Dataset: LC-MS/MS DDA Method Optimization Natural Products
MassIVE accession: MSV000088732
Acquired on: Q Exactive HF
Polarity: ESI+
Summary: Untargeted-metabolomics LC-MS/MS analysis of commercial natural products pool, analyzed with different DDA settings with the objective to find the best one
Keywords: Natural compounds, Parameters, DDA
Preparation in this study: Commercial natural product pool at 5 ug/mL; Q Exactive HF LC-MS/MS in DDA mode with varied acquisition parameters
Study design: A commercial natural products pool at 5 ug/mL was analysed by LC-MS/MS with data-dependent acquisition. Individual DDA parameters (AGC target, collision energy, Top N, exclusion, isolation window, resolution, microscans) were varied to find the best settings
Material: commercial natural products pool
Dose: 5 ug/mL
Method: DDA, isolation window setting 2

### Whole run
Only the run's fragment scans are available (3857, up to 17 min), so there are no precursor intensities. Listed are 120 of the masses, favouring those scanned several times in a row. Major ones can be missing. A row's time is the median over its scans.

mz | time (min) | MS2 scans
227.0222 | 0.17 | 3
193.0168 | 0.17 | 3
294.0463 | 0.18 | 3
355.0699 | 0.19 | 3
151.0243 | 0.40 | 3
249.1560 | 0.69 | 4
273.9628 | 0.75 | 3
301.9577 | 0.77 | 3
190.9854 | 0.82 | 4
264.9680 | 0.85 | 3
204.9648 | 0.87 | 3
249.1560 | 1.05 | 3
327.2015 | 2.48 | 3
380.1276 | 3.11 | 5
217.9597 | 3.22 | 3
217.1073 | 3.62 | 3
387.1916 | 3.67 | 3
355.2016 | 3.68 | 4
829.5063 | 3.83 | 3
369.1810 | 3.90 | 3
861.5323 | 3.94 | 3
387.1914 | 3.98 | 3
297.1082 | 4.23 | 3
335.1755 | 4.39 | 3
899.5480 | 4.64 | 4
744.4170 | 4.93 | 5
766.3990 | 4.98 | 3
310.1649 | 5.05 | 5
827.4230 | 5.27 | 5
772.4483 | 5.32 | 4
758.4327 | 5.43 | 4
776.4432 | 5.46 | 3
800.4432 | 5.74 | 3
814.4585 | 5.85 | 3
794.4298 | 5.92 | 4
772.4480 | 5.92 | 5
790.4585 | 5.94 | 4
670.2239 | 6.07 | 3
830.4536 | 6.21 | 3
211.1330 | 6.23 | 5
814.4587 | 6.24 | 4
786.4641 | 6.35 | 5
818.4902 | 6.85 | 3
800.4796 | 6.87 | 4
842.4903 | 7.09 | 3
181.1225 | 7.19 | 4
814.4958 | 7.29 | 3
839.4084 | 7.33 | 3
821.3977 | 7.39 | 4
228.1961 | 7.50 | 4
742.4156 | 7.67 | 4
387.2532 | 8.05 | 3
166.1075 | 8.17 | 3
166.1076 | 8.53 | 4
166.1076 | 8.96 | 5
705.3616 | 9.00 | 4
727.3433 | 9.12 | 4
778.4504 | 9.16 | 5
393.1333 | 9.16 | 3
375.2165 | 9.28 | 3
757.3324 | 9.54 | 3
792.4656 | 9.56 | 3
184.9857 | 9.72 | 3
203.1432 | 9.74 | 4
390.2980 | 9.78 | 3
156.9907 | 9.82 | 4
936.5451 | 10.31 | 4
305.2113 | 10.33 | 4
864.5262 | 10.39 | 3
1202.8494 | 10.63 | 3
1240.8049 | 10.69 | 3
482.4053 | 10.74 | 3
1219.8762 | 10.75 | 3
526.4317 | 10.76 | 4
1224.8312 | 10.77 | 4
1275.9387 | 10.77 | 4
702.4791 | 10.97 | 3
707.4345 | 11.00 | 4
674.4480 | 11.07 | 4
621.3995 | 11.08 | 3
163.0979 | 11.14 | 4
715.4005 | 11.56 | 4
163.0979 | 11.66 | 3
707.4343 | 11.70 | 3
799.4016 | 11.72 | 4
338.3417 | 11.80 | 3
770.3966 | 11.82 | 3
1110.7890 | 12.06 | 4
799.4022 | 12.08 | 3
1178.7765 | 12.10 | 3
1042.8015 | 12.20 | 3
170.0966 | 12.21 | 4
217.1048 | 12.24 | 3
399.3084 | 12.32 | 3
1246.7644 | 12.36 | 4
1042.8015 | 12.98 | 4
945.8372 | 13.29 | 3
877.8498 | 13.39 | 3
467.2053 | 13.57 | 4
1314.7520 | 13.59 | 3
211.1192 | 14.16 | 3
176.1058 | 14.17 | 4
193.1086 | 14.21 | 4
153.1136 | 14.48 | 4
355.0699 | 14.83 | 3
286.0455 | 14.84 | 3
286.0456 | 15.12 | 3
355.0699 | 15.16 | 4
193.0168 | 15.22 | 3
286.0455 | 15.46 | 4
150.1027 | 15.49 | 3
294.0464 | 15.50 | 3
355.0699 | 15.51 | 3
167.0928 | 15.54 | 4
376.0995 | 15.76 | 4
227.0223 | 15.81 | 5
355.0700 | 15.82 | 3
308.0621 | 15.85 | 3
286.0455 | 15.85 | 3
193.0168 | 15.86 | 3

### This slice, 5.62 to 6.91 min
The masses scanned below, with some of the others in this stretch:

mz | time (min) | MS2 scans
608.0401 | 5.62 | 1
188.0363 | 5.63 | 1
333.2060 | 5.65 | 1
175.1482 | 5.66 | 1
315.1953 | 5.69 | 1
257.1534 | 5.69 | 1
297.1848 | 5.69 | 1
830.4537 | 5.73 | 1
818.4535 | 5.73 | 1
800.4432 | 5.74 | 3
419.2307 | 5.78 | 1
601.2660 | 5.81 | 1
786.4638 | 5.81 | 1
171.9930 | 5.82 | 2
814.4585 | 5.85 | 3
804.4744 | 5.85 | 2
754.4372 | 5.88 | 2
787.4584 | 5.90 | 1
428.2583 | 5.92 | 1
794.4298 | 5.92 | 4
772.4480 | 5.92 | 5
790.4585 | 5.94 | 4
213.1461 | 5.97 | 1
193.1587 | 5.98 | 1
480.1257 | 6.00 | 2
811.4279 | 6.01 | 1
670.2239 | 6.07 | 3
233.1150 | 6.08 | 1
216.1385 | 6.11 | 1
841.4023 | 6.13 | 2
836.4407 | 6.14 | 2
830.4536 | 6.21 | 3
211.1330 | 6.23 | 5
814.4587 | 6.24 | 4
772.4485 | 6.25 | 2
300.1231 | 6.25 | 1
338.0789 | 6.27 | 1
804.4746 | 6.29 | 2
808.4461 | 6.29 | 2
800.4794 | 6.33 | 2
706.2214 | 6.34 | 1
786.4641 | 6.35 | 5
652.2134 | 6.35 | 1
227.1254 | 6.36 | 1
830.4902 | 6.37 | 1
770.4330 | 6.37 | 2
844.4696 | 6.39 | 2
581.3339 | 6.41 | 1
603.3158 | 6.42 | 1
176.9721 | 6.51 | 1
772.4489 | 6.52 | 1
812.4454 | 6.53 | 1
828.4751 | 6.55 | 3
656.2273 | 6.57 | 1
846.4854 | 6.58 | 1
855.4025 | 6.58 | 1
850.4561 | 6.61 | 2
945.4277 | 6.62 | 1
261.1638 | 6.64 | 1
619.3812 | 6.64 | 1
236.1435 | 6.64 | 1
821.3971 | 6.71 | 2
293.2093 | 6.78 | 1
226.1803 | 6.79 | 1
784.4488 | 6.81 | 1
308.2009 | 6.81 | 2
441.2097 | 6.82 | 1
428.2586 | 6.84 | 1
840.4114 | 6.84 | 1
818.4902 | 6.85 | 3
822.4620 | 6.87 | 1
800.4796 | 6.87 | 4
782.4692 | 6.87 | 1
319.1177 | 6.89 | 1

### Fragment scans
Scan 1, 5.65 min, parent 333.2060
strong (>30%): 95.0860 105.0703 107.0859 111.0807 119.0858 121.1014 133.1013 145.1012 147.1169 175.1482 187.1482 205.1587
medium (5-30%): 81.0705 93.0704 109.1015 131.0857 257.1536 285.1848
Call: Composition C20H29O4+; not identified further. Estimated probability 1.00.
Fragment ions: m/z 81.0705 C6H9+; m/z 93.0704 C7H9+; m/z 95.0860 C7H11+; m/z 105.0703 C8H9+; m/z 107.0859 C8H11+; m/z 109.1015 C8H13+; m/z 111.0807 C7H11O+; m/z 119.0858 C9H11+; m/z 121.1014 C9H13+; m/z 131.0857 C10H11+; m/z 133.1013 C10H13+; m/z 145.1012 C11H13+; m/z 147.1169 C11H15+; m/z 175.1482 C13H19+; m/z 187.1482 C14H19+; m/z 205.1587 C14H21O+; m/z 257.1536 C17H21O2+ (C3H8O2 lost); m/z 285.1848 C19H25O2+ (CH4O2 lost)

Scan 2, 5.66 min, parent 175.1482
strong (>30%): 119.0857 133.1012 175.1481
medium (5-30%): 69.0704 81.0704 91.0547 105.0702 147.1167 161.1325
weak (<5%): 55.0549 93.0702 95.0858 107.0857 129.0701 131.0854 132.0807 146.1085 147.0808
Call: Composition C13H19+; not identified further. Estimated probability 1.00.
Fragment ions: m/z 55.0549 C4H7+; m/z 69.0704 C5H9+; m/z 81.0704 C6H9+ (C7H10 lost); m/z 91.0547 C7H7+ (C6H12 lost); m/z 93.0702 C7H9+ (C6H10 lost); m/z 95.0858 C7H11+ (C6H8 lost); m/z 105.0702 C8H9+ (C5H10 lost); m/z 107.0857 C8H11+ (C5H8 lost); m/z 119.0857 C9H11+ (C4H8 lost); m/z 131.0854 C10H11+ (C3H8 lost); m/z 133.1012 C10H13+ (C3H6 lost); m/z 147.1167 C11H15+ (C2H4 lost); m/z 161.1325 C12H17+ (CH2 lost); m/z 175.1481 C13H19+ (precursor)

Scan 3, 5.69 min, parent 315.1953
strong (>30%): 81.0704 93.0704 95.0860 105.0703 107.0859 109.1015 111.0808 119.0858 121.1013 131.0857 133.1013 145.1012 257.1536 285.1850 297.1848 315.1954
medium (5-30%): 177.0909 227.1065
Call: Composition C20H27O3+; not identified further. Estimated probability 1.00. Class: Prenol lipids.
Fragment ions: m/z 81.0704 C6H9+; m/z 93.0704 C7H9+; m/z 95.0860 C7H11+; m/z 105.0703 C8H9+; m/z 107.0859 C8H11+; m/z 109.1015 C8H13+; m/z 111.0808 C7H11O+; m/z 119.0858 C9H11+; m/z 121.1013 C9H13+; m/z 131.0857 C10H11+; m/z 133.1013 C10H13+; m/z 145.1012 C11H13+; m/z 177.0909 C11H13O2+; m/z 227.1065 C15H15O2+ (C5H12O lost); m/z 257.1536 C17H21O2+ (C3H6O lost); m/z 285.1850 C19H25O2+ (CH2O lost); m/z 297.1848 C20H25O2+ (H2O lost); m/z 315.1954 C20H27O3+ (precursor)

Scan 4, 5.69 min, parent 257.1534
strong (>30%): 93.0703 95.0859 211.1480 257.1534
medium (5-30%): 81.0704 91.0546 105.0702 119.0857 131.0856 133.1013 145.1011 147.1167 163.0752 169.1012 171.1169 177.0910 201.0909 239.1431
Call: Composition C17H21O2+; not identified further. Estimated probability 0.99.
Fragment ions: m/z 81.0704 C6H9+; m/z 91.0546 C7H7+; m/z 93.0703 C7H9+; m/z 95.0859 C7H11+; m/z 105.0702 C8H9+; m/z 119.0857 C9H11+; m/z 131.0856 C10H11+; m/z 133.1013 C10H13+; m/z 145.1011 C11H13+; m/z 147.1167 C11H15+; m/z 163.0752 C10H11O2+ (C7H10 lost); m/z 169.1012 C13H13+ (C4H8O2 lost); m/z 171.1169 C13H15+ (C4H6O2 lost); m/z 177.0910 C11H13O2+ (C6H8 lost); m/z 201.0909 C13H13O2+ (C4H8 lost); m/z 211.1480 C16H19+ (CH2O2 lost); m/z 239.1431 C17H19O+ (H2O lost); m/z 257.1534 C17H21O2+ (precursor)

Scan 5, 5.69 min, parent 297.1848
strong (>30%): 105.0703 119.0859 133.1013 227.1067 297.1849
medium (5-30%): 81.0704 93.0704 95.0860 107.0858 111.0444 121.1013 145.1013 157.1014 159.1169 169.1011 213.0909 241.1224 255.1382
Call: Composition C20H25O2+; not identified further. Estimated probability 1.00.
Fragment ions: m/z 81.0704 C6H9+; m/z 93.0704 C7H9+; m/z 95.0860 C7H11+; m/z 105.0703 C8H9+; m/z 107.0858 C8H11+; m/z 111.0444 C6H7O2+; m/z 119.0859 C9H11+; m/z 121.1013 C9H13+; m/z 133.1013 C10H13+; m/z 145.1013 C11H13+; m/z 157.1014 C12H13+; m/z 159.1169 C12H15+; m/z 169.1011 C13H13+; m/z 213.0909 C14H13O2+ (C6H12 lost); m/z 227.1067 C15H15O2+ (C5H10 lost); m/z 241.1224 C16H17O2+ (C4H8 lost); m/z 255.1382 C17H19O2+ (C3H6 lost); m/z 297.1849 C20H25O2+ (precursor)

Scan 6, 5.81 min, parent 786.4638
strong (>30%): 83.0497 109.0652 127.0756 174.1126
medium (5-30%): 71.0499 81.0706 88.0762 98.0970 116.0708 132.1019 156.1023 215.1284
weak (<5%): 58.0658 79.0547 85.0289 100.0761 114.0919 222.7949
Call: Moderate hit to Turimycin H-5, COC1C(O)CC(=O)OC(C)CC=CC=CC(O)C(C)CC(CC=O)C1OC1OC(C)C(OC2CC(C)(O)C(OC(=O)CC(C)C)C(C)O2)C(N(C)C)C1O; C40H67NO14 as [M+H]+. The formula is firmer than the structure.
Fragment ions: m/z 58.0658 C3H8N+; m/z 79.0547 C6H7+; m/z 81.0706 C6H9+; m/z 83.0497 C5H7O+; m/z 88.0762 C4H10NO+; m/z 98.0970 C6H12N+; m/z 100.0761 C5H10NO+; m/z 109.0652 C7H9O+; m/z 114.0919 C6H12NO+; m/z 116.0708 C5H10NO2+; m/z 127.0756 C7H11O2+; m/z 132.1019 C6H14NO2+; m/z 156.1023 C8H14NO2+; m/z 174.1126 C8H16NO3+

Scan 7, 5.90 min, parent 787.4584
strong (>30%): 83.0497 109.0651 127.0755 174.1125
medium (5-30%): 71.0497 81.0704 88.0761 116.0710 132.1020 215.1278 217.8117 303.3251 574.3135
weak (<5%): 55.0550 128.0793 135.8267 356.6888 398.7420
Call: C39H67N2O14+; most likely C39H66N2O14 as [M+H]+. No structure assigned. Estimated probability 0.83.
Fragment ions: m/z 55.0550 C4H7+; m/z 71.0497 C4H7O+; m/z 81.0704 C6H9+; m/z 83.0497 C5H7O+; m/z 88.0761 C4H10NO+; m/z 109.0651 C7H9O+; m/z 116.0710 C5H10NO2+; m/z 127.0755 C7H11O2+; m/z 132.1020 C6H14NO2+; m/z 174.1125 C8H16NO3+; m/z 215.1278 C11H19O4+

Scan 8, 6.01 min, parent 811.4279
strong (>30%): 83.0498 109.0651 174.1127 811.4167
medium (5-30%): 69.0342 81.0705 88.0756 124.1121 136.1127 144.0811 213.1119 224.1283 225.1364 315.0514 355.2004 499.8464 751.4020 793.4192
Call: Best ion formula, uncertain: C46H59N4O9+. Estimated probability 0.60.
Fragment ions: m/z 69.0342 C4H5O+; m/z 81.0705 C6H9+; m/z 83.0498 C5H7O+; m/z 88.0756 C4H10NO+; m/z 109.0651 C7H9O+; m/z 124.1121 C8H14N+; m/z 136.1127 C9H14N+; m/z 144.0811 C10H10N+; m/z 174.1127 C8H16NO3+; m/z 213.1119 C11H17O4+; m/z 224.1283 C12H18NO3+; m/z 355.2004 C18H29NO6+•; m/z 793.4192 C46H57N4O8+ (H2O lost)

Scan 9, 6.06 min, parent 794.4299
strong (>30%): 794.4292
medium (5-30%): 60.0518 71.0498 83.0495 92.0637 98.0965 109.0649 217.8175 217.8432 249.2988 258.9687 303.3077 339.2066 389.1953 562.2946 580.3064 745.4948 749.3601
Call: [M+Na]+ of C39H65NO14; best candidate, uncertain: Leucomycin A5, CCCC(=O)OC1C(C)OC(OC2C(C)OC(OC3C(CC=O)CC(C)C(O)C=CC=CCC(C)OC(=O)CC(O)C3OC)C(O)C2N(C)C)CC1(C)O.

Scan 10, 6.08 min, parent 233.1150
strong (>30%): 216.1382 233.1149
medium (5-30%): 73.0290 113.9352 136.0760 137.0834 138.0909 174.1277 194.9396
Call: Composition C12H18NaO3+; not identified further. Another ion of the same compound would help confirm this.

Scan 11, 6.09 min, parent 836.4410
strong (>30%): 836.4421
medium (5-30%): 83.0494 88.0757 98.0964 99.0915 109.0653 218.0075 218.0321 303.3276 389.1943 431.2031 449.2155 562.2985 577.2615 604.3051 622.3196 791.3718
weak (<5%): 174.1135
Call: C41H67NNaO15+; most likely C41H67NO15 as [M+Na]+. No structure assigned. Estimated probability 0.93. Class: Carboxylic acids and derivatives.
Fragment ions: m/z 83.0494 C5H7O+; m/z 88.0757 C4H10NO+; m/z 98.0964 C6H12N+; m/z 109.0653 C7H9O+; m/z 174.1135 C8H16NO3+; m/z 389.1943 C20H30NaO6+; m/z 449.2155 C22H34NaO8+; m/z 562.2985 C28H45NNaO9+; m/z 577.2615 C28H42NaO11+; m/z 622.3196 C30H49NNaO11+; m/z 836.4421 C41H67NNaO15+ (precursor)
Ranked candidates for C41H67NO15 [M+Na]+: 0.48 Leucomycin V, 3-acetate 4B-butanoate, CCCC(=O)OC1C(C)OC(OC2C(C)OC(OC3C(CC=O)CC(C)C(O)C=CC=CCC(C)OC(=O)CC(OC(C)=O)C3OC)C(O)C2N(C)C)CC1(C)O; 0.05 CCCC(=O)OC1C(C)OC(OC2C(C)OC(OC3C(CC=O)CC(C)C(OC(C)=O)C=CC=CCC(C)OC(=O)CC(O)C3OC)C(O)C2N(C)C)CC1(C)O; 0.04 CCCC(=O)OC1(C)CC(OC2C(C)OC(OC3C(CC=O)CC(C)C(O)C=CC=CCC(C)OC(=O)CC(OC(C)=O)C3OC)C(O)C2N(C)C)OC(C)C1O; 0.43 something else

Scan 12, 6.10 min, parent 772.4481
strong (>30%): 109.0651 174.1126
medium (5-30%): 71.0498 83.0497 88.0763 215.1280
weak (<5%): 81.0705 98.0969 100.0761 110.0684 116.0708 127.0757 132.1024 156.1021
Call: Appears at about the same time as scan 9, and the two masses fit one molecule, C39H65NO14, as [M+Na]+ there and [M+H]+ here. The ion is then C39H66NO14+.
Fragment ions: m/z 71.0498 C4H7O+; m/z 81.0705 C6H9+; m/z 83.0497 C5H7O+; m/z 88.0763 C4H10NO+; m/z 98.0969 C6H12N+; m/z 100.0761 C5H10NO+; m/z 109.0651 C7H9O+; m/z 116.0708 C5H10NO2+; m/z 127.0757 C7H11O2+; m/z 132.1024 C6H14NO2+; m/z 156.1021 C8H14NO2+; m/z 174.1126 C8H16NO3+; m/z 215.1280 C11H19O4+

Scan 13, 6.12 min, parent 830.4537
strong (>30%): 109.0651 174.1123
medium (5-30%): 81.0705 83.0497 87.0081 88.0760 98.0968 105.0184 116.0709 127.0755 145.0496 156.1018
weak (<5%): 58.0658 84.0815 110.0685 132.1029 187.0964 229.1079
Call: Composition C41H68NO16+; not identified further. Estimated probability 1.00.
Fragment ions: m/z 58.0658 C3H8N+; m/z 81.0705 C6H9+; m/z 83.0497 C5H7O+; m/z 87.0081 C3H3O3+; m/z 88.0760 C4H10NO+; m/z 98.0968 C6H12N+; m/z 105.0184 C3H5O4+; m/z 109.0651 C7H9O+; m/z 116.0709 C5H10NO2+; m/z 127.0755 C7H11O2+; m/z 145.0496 C6H9O4+; m/z 156.1018 C8H14NO2+; m/z 174.1123 C8H16NO3+; m/z 187.0964 C9H15O4+

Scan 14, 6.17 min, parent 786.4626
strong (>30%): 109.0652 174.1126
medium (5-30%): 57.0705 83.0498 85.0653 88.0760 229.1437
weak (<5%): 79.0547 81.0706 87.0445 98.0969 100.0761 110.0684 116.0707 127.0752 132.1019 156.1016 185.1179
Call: Neutral formula C40H67NO14 ([M+H]+); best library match Turimycin H-5, SMILES O=C1CC(O)C(OC)C(OC2OC(C)C(OC3CC(C)(O)C(OC(=O)CC(C)C)C(C)O3)C(N(C)C)C2O)C(CC=O)CC(C)C(O)C=CC=CCC(C)O1.
Fragment ions: m/z 57.0705 C4H9+; m/z 79.0547 C6H7+; m/z 81.0706 C6H9+; m/z 83.0498 C5H7O+; m/z 85.0653 C5H9O+; m/z 87.0445 C4H7O2+; m/z 88.0760 C4H10NO+; m/z 98.0969 C6H12N+; m/z 100.0761 C5H10NO+; m/z 109.0652 C7H9O+; m/z 116.0707 C5H10NO2+; m/z 127.0752 C7H11O2+; m/z 132.1019 C6H14NO2+; m/z 156.1016 C8H14NO2+; m/z 174.1126 C8H16NO3+; m/z 185.1179 C10H17O3+; m/z 229.1437 C12H21O4+

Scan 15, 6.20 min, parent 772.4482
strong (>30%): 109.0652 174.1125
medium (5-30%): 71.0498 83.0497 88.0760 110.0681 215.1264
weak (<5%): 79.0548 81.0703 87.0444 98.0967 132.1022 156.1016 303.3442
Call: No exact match. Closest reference: Turimycin H-5, COC1C(O)CC(=O)OC(C)CC=CC=CC(O)C(C)CC(CC=O)C1OC1OC(C)C(OC2CC(C)(O)C(OC(=O)CC(C)C)C(C)O2)C(N(C)C)C1O ([M+H]+ 786.4634), shifted by -14.0157 (-CH2). Formula C39H65NO14, [M+H]+. Reads as one CH2 fewer (demethylated form or lower homolog). The scaffold is a hypothesis.
Fragment ions: m/z 71.0498 C4H7O+; m/z 79.0548 C6H7+; m/z 81.0703 C6H9+; m/z 83.0497 C5H7O+; m/z 87.0444 C4H7O2+; m/z 88.0760 C4H10NO+; m/z 98.0967 C6H12N+; m/z 109.0652 C7H9O+; m/z 132.1022 C6H14NO2+; m/z 156.1016 C8H14NO2+; m/z 174.1125 C8H16NO3+

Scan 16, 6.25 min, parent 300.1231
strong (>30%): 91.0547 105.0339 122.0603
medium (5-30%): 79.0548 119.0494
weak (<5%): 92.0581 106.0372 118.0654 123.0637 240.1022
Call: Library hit: COC(=O)C(O)C(NC(=O)c1ccccc1)c1ccccc1; C17H17NO4; [M+H]+. Regioisomers cannot be ruled out by MS2. (Benzenoids > Benzene and substituted derivatives).
Fragment ions: m/z 79.0548 C6H7+; m/z 91.0547 C7H7+ benzyl/tropylium; m/z 105.0339 C7H5O+ benzoyl; m/z 118.0654 C8H8N+; m/z 119.0494 C8H7O+; m/z 122.0603 C7H8NO+; m/z 240.1022 C15H14NO2+ (C2H4O2 lost)

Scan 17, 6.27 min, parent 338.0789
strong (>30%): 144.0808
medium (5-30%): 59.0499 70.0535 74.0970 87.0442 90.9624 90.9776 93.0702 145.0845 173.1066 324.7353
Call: Elutes with scan 16, and together they fit one molecule, C17H17NO4, as [M+H]+ there and [M+K]+ here. Without that clue: [M+K]+ of C17H17NO4, probably Bz-RS-ISer(3-Ph)-Ome, COC(=O)C(O)C(NC(=O)c1ccccc1)c1ccccc1. Another ion of the same compound would help confirm this. Estimated probability 0.72.
Fragment ions: m/z 59.0499 C3H7O+; m/z 87.0442 C4H7O2+; m/z 93.0702 C7H9+; m/z 144.0808 C10H10N+

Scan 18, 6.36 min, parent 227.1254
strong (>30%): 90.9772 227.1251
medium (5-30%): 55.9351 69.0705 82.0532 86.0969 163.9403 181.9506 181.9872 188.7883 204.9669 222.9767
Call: Reads as inorganic or metal-containing ion. This scan alone may not settle the call. Estimated probability 0.78.

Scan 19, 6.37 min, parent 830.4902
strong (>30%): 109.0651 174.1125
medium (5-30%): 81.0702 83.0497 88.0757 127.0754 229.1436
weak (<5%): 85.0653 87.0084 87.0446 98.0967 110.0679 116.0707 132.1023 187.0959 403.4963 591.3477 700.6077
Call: Composition C42H72NO15+; not identified further. Estimated probability 0.98. Class: Carboxylic acids and derivatives.
Fragment ions: m/z 81.0702 C6H9+; m/z 83.0497 C5H7O+; m/z 85.0653 C5H9O+; m/z 87.0084 C3H3O3+; m/z 88.0757 C4H10NO+; m/z 109.0651 C7H9O+; m/z 116.0707 C5H10NO2+; m/z 127.0754 C7H11O2+; m/z 132.1023 C6H14NO2+; m/z 174.1125 C8H16NO3+; m/z 229.1436 C12H21O4+

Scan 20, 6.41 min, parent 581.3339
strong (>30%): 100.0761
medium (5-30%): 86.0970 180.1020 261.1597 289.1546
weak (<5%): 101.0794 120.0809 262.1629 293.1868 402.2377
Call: Likely COC(=O)C(Cc1ccccc1)NC(=O)C(CC(C)C)NC(=O)C(CCc1ccccc1)NC(=O)CN1CCOCC1 or a close isomer (C32H44N4O6, [M+H]+). Estimated probability 0.75. Class: Carboxylic acids and derivatives.
Fragment ions: m/z 86.0970 C5H12N+; m/z 100.0761 C5H10NO+; m/z 180.1020 C10H14NO2+; m/z 261.1597 C15H21N2O2+; m/z 289.1546 C16H21N2O3+

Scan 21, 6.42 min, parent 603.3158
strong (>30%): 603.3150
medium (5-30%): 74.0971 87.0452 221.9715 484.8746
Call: Comes out with scan 20, and together they fit one molecule, C32H44N4O6, as [M+H]+ there and [M+Na]+ here. That would make the ion C32H44N4NaO6+.

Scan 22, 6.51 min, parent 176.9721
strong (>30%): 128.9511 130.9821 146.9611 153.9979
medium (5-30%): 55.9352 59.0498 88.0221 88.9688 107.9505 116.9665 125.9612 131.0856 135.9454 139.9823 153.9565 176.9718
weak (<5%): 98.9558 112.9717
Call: Reads as inorganic or metal-containing ion. Estimated probability 0.80.

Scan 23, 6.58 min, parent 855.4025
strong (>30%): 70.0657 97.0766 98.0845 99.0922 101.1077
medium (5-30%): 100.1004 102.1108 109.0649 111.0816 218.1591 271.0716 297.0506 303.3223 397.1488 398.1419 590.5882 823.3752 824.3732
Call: C43H59N4O14+; most likely C43H58N4O14 as [M+H]+. No structure assigned. Estimated probability 0.86. Class: Naphthofurans.
Fragment ions: m/z 70.0657 C4H8N+; m/z 97.0766 C5H9N2+; m/z 99.0922 C5H11N2+; m/z 101.1077 C5H13N2+; m/z 109.0649 C7H9O+; m/z 111.0816 C7H11O+; m/z 271.0716 C14H11N2O4+; m/z 297.0506 C15H9N2O5+; m/z 398.1419 C13H24N3O11+; m/z 823.3752 C42H55N4O13+ (CH4O lost)

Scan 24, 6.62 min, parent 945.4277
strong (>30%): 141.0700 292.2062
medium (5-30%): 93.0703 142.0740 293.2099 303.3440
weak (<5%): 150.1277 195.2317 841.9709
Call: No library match. Formula: undetermined. By mass alone: 141.0700 C11H9+, 93.0703 C7H9+.

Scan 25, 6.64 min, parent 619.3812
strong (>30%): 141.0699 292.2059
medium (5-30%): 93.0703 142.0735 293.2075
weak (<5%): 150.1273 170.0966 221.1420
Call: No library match. Formula: undetermined. By mass alone: 141.0699 C11H9+, 93.0703 C7H9+.

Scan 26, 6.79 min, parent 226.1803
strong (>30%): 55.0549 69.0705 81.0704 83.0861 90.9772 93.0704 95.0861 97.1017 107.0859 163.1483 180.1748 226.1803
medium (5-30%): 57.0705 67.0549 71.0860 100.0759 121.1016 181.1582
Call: Best ion formula, uncertain: C13H24NO2+. Estimated probability 0.88.
Fragment ions: m/z 55.0549 C4H7+; m/z 57.0705 C4H9+; m/z 67.0549 C5H7+; m/z 69.0705 C5H9+; m/z 71.0860 C5H11+; m/z 81.0704 C6H9+; m/z 83.0861 C6H11+; m/z 93.0704 C7H9+; m/z 95.0861 C7H11+; m/z 97.1017 C7H13+; m/z 100.0759 C5H10NO+; m/z 107.0859 C8H11+; m/z 121.1016 C9H13+; m/z 163.1483 C12H19+ (CH5NO2 lost); m/z 180.1748 C12H22N+ (CH2O2 lost); m/z 181.1582 C12H21O+ (CH3NO lost); m/z 226.1803 C13H24NO2+ (precursor)

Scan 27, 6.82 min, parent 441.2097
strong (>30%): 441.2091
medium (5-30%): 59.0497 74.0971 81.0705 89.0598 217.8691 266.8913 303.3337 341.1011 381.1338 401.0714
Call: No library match. Formula: undetermined. By mass alone: 89.0598 C4H9O2+, 81.0705 C6H9+, 59.0497 C3H7O+.

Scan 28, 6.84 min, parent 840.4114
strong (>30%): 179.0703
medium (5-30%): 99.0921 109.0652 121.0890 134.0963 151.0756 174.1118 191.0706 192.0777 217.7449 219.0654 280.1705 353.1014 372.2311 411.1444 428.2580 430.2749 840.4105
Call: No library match. Formula: undetermined. By mass alone: 151.0756 C9H11O2+, 134.0963 C9H12N+, 109.0652 C7H9O+, 99.0921 C5H11N2+.

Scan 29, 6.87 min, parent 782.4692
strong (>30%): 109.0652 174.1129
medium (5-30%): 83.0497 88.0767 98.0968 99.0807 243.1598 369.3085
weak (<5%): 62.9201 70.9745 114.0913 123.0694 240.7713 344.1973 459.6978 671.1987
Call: C41H68NO13+; most likely C41H67NO13 as [M+H]+. No structure assigned. Estimated probability 0.71.
Fragment ions: m/z 83.0497 C5H7O+; m/z 88.0767 C4H10NO+; m/z 98.0968 C6H12N+; m/z 99.0807 C6H11O+; m/z 109.0652 C7H9O+; m/z 114.0913 C6H12NO+; m/z 174.1129 C8H16NO3+; m/z 243.1598 C13H23O4+

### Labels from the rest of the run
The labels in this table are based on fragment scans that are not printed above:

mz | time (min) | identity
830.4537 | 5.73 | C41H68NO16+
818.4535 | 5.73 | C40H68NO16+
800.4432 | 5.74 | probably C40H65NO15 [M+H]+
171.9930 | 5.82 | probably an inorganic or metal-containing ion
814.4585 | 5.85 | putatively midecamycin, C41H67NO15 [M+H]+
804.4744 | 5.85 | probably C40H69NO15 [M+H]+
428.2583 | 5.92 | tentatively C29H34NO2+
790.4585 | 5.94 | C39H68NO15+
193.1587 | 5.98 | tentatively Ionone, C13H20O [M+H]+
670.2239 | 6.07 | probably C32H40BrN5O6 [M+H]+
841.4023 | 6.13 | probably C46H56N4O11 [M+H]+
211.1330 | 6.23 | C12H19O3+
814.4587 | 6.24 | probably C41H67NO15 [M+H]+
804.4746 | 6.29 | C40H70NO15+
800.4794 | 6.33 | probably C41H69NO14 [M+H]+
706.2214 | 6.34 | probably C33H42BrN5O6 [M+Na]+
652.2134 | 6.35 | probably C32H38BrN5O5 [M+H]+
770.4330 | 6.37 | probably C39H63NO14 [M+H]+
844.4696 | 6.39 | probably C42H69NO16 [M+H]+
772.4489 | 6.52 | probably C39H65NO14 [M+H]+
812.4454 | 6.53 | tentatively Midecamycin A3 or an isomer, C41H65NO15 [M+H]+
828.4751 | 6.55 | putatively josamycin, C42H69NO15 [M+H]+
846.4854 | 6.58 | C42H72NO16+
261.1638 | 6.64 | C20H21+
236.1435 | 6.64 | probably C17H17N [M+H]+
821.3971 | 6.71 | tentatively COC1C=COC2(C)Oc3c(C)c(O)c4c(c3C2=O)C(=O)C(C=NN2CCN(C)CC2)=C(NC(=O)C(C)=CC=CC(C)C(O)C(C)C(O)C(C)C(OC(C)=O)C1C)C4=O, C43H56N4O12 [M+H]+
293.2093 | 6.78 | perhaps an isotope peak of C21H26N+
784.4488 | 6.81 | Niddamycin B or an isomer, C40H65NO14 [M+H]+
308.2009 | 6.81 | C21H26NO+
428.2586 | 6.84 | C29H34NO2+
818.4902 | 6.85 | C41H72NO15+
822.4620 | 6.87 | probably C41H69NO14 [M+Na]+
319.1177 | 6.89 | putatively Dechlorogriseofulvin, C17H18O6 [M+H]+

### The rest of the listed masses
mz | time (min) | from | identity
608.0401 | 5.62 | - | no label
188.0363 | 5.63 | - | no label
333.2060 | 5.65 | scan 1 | C20H29O4+
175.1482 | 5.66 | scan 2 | C13H19+
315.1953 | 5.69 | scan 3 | C20H27O3+
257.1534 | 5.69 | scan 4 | C17H21O2+
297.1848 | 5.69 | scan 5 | C20H25O2+
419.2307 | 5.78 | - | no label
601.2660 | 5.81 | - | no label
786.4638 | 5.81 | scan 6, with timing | tentatively Turimycin H-5 or an isomer, C40H67NO14 [M+H]+, though it may just be [M+H-H2O]+ of the molecule that gives 804.4744 (C40H69NO15)
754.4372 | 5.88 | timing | probably [M+H-H2O]+ of the molecule that gives 794.4298 (tentatively Leucomycin A5)
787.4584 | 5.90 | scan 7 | probably C39H66N2O14 [M+H]+
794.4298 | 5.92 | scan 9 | tentatively Leucomycin A5, C39H65NO14 [M+Na]+
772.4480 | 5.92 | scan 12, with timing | probably [M+H]+ of the molecule that gives 794.4298 (tentatively Leucomycin A5)
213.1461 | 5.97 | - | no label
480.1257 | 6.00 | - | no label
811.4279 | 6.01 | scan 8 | tentatively C46H59N4O9+
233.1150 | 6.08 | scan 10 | probably C12H18NaO3+
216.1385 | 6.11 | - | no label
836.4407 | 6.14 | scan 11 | probably C41H67NO15 [M+Na]+
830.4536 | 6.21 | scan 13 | C41H68NO16+
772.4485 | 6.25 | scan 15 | probably C39H65NO14 [M+H]+
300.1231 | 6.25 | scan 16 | putatively COC(=O)C(O)C(NC(=O)c1ccccc1)c1ccccc1, C17H17NO4 [M+H]+
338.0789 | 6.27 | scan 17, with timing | likely Bz-RS-ISer(3-Ph)-Ome, C17H17NO4 [M+K]+, though it may just be [M+K]+ of the molecule that gives 300.1231 (putatively COC(=O)C(O)C(NC(=O)c1ccccc1)c1ccccc1)
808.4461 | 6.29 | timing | probably [M+Na]+ of the molecule that gives 786.4641 (putatively Turimycin H-5)
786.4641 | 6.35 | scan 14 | putatively Turimycin H-5, C40H67NO14 [M+H]+
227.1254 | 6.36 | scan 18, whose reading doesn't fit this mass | no label
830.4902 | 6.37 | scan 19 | C42H72NO15+
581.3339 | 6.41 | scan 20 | likely COC(=O)C(Cc1ccccc1)NC(=O)C(CC(C)C)NC(=O)C(CCc1ccccc1)NC(=O)CN1CCOCC1 or an isomer, C32H44N4O6 [M+H]+
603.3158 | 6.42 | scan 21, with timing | probably [M+Na]+ of the molecule that gives 581.3339 (C32H44N4O6)
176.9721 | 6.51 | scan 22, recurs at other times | probably an inorganic or metal-containing ion (perhaps background, or a peak's tail)
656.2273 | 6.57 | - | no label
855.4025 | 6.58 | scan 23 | probably C43H58N4O14 [M+H]+
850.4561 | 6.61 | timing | probably [M+Na]+ of the molecule that gives 828.4751 (putatively josamycin)
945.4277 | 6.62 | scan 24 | no label
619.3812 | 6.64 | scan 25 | no label
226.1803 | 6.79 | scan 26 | tentatively C13H24NO2+
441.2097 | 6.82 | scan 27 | no label
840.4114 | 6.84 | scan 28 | no label
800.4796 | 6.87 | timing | probably [M+H]+ of the molecule that gives 822.4620 (C41H69NO14)
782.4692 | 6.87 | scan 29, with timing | probably [M+H-H2O]+ of the molecule that gives 822.4620 (C41H69NO14)

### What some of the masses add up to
- At 5.92 min, 3 masses probably come from one molecule, tentatively Leucomycin A5 (C39H65NO14): 794.4298 [M+Na]+, 772.4480 [M+H]+ and 754.4372 [M+H-H2O]+.
- At 6.35 min, 2 masses probably come from one molecule, putatively Turimycin H-5 (C40H67NO14): 786.4641 [M+H]+ and 808.4461 [M+Na]+.
- At 6.41 min, 2 masses probably come from one molecule, likely COC(=O)C(Cc1ccccc1)NC(=O)C(CC(C)C)NC(=O)C(CCc1ccccc1)NC(=O)CN1CCOCC1 or an isomer (C32H44N4O6): 581.3339 [M+H]+ and 603.3158 [M+Na]+.
- At 6.55 min, 2 masses probably come from one molecule, putatively josamycin (C42H69NO15): 828.4751 [M+H]+ and 850.4561 [M+Na]+.
- At 6.87 min, 3 masses probably come from one molecule, C41H69NO14: 822.4620 [M+Na]+, 800.4796 [M+H]+ and 782.4692 [M+H-H2O]+.